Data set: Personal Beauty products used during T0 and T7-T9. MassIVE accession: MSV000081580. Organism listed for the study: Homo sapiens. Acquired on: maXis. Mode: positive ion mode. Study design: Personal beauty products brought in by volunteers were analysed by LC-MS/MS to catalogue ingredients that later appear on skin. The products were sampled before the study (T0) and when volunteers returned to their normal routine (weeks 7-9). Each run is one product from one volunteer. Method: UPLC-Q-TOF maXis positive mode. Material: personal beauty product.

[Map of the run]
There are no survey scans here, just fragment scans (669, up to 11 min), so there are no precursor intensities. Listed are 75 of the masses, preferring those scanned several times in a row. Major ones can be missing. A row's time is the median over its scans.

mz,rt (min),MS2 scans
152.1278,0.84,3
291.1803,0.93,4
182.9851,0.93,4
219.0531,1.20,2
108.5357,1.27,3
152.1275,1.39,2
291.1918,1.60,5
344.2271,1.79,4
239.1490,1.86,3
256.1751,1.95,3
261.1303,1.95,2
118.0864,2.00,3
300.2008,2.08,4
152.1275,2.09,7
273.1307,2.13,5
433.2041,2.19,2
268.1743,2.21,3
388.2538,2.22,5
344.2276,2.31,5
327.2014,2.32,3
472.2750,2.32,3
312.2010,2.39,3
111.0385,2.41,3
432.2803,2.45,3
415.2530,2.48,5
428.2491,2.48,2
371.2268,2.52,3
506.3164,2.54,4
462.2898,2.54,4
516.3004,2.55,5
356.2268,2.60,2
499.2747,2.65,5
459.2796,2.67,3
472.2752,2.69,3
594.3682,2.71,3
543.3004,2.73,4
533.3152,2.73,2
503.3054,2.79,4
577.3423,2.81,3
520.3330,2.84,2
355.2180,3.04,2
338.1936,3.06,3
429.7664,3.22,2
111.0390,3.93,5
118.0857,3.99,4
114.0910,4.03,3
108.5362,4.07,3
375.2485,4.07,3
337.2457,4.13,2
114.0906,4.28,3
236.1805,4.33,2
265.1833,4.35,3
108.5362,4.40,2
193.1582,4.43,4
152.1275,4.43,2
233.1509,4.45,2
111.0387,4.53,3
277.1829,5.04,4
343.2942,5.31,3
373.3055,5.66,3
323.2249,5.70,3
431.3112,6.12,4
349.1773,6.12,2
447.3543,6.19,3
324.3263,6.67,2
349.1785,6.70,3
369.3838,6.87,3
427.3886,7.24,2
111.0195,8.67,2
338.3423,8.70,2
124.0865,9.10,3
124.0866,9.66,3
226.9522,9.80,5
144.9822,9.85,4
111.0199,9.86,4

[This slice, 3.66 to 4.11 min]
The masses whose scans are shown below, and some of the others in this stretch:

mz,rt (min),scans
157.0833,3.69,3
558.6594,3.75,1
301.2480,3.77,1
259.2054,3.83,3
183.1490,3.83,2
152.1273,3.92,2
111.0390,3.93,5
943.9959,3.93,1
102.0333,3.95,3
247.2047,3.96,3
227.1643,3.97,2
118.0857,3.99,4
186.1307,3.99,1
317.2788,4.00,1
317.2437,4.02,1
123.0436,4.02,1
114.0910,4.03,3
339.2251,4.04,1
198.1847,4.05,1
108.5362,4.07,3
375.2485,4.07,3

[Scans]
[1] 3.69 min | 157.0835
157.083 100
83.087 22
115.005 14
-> Ion formula probably C6H14NaO3+. Another ion of the same compound would help confirm this.

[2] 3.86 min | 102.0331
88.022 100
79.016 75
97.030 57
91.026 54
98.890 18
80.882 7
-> Ion formula probably C7H4N+. Another ion of the same compound would help confirm this. Much of the strong signal is not assigned to this ion.

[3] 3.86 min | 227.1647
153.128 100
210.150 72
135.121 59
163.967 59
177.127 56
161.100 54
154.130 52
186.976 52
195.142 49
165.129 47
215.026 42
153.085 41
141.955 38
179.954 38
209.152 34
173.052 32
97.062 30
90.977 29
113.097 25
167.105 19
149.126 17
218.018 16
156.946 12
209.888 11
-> [M+H]+ of C13H22O3; a weak lead is Methyl dihydrojasmonate, CCCCCC1C(=O)CCC1CC(=O)OC or something close to it. Much of the strong signal is not assigned to this ion.

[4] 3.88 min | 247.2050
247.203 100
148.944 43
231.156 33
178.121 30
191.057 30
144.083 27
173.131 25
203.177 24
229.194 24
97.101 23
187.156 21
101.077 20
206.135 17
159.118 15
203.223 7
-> Precursor loses H2O to 229.194. Low-mass fragments fit 97.101 C7H13+. Formula: undetermined. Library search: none.

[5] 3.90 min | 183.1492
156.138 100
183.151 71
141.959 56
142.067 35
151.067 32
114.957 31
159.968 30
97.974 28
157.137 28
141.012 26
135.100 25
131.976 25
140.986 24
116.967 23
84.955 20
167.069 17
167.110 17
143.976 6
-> Precursor loses HCN to 156.138. Formula: undetermined. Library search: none.

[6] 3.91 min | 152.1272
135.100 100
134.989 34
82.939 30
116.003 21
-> C6H18NO3+; most likely C6H14O3 as [M+NH4]+. No structure assigned. This scan alone may not settle the call.
Possible structures for C6H14O3 [M+NH4]+ (probability):
0.25 2-(2-Ethoxyethoxy)ethanol, CCOCCOCCO
0.05 1,1'-oxydi-2-propanol, CC(O)COCC(C)O
0.04 3-(3-hydroxypropoxy)propan-1-ol, OCCCOCCCO
0.66 not listed
Assigned peaks:
135.100 C6H15O3+ (loss of NH3)

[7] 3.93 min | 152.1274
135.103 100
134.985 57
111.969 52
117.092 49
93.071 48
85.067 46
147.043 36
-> Ion formula C6H18NO3+; adduct and structure open. This scan alone may not settle the call.

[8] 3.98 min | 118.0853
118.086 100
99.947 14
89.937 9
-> Ion formula probably C5H12NO2+. This scan alone may not settle the call.

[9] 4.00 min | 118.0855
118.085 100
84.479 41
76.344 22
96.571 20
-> Ion formula C5H12NO2+; adduct and structure open. This scan alone may not settle the call.

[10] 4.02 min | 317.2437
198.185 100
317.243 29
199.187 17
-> Formula candidates: C16H33N2O4+ 0.37. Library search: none.

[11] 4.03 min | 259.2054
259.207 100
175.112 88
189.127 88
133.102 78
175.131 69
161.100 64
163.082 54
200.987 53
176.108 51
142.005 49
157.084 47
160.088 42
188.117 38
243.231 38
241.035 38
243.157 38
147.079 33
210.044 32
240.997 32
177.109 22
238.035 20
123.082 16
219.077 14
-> C18H27O+; most likely C18H26O as [M+H]+. No structure assigned. Much of the strong signal is not assigned to this ion.

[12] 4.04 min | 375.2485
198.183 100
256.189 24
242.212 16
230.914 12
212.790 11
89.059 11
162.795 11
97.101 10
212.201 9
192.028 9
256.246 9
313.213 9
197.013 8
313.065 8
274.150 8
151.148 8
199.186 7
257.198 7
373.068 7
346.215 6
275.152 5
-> Ion formula probably C18H35N2O6+. Much of the strong signal is not assigned to this ion.

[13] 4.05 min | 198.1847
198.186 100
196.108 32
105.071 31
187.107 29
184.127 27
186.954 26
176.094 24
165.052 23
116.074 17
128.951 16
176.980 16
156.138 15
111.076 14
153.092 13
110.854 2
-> Precursor loses C3H6 to 156.138. Formula: undetermined. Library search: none.

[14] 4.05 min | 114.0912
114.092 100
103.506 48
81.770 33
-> Ion formula probably C6H12NO+. This scan alone may not settle the call.

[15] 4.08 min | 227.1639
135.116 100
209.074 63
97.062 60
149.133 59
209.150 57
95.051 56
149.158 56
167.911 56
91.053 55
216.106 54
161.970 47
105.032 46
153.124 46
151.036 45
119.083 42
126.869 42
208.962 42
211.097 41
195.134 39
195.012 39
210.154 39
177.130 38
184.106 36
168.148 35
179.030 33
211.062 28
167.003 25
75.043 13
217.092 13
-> Low-mass fragments fit 149.133 C11H17+, 75.043 C3H7O2+. Formula: undetermined. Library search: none.

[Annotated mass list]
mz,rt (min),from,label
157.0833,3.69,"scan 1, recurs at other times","tentatively C6H14NaO3+ (perhaps background, or a peak's tail)"
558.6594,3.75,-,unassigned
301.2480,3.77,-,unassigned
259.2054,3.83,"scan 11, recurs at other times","probably C18H26O [M+H]+ (the spectrum may be mixed) (perhaps background, or a peak's tail)"
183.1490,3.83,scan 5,unassigned
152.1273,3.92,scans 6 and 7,probably C6H14O3 [M+NH4]+
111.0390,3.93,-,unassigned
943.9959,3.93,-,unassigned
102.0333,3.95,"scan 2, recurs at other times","tentatively C7H4N+ (the spectrum may be mixed) (perhaps background, or a peak's tail)"
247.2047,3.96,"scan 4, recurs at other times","unassigned (perhaps background, or a peak's tail)"
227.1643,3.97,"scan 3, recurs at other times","tentatively Methyl dihydrojasmonate or an isomer, C13H22O3 [M+H]+ (the spectrum may be mixed) (perhaps background, or a peak's tail)"
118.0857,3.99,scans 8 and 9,tentatively C5H12NO2+
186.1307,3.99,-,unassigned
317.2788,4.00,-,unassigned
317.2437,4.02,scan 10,unassigned
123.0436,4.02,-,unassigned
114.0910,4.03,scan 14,tentatively C6H12NO+
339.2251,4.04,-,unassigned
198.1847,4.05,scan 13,unassigned
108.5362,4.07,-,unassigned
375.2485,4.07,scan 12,tentatively C18H35N2O6+ (the spectrum may be mixed)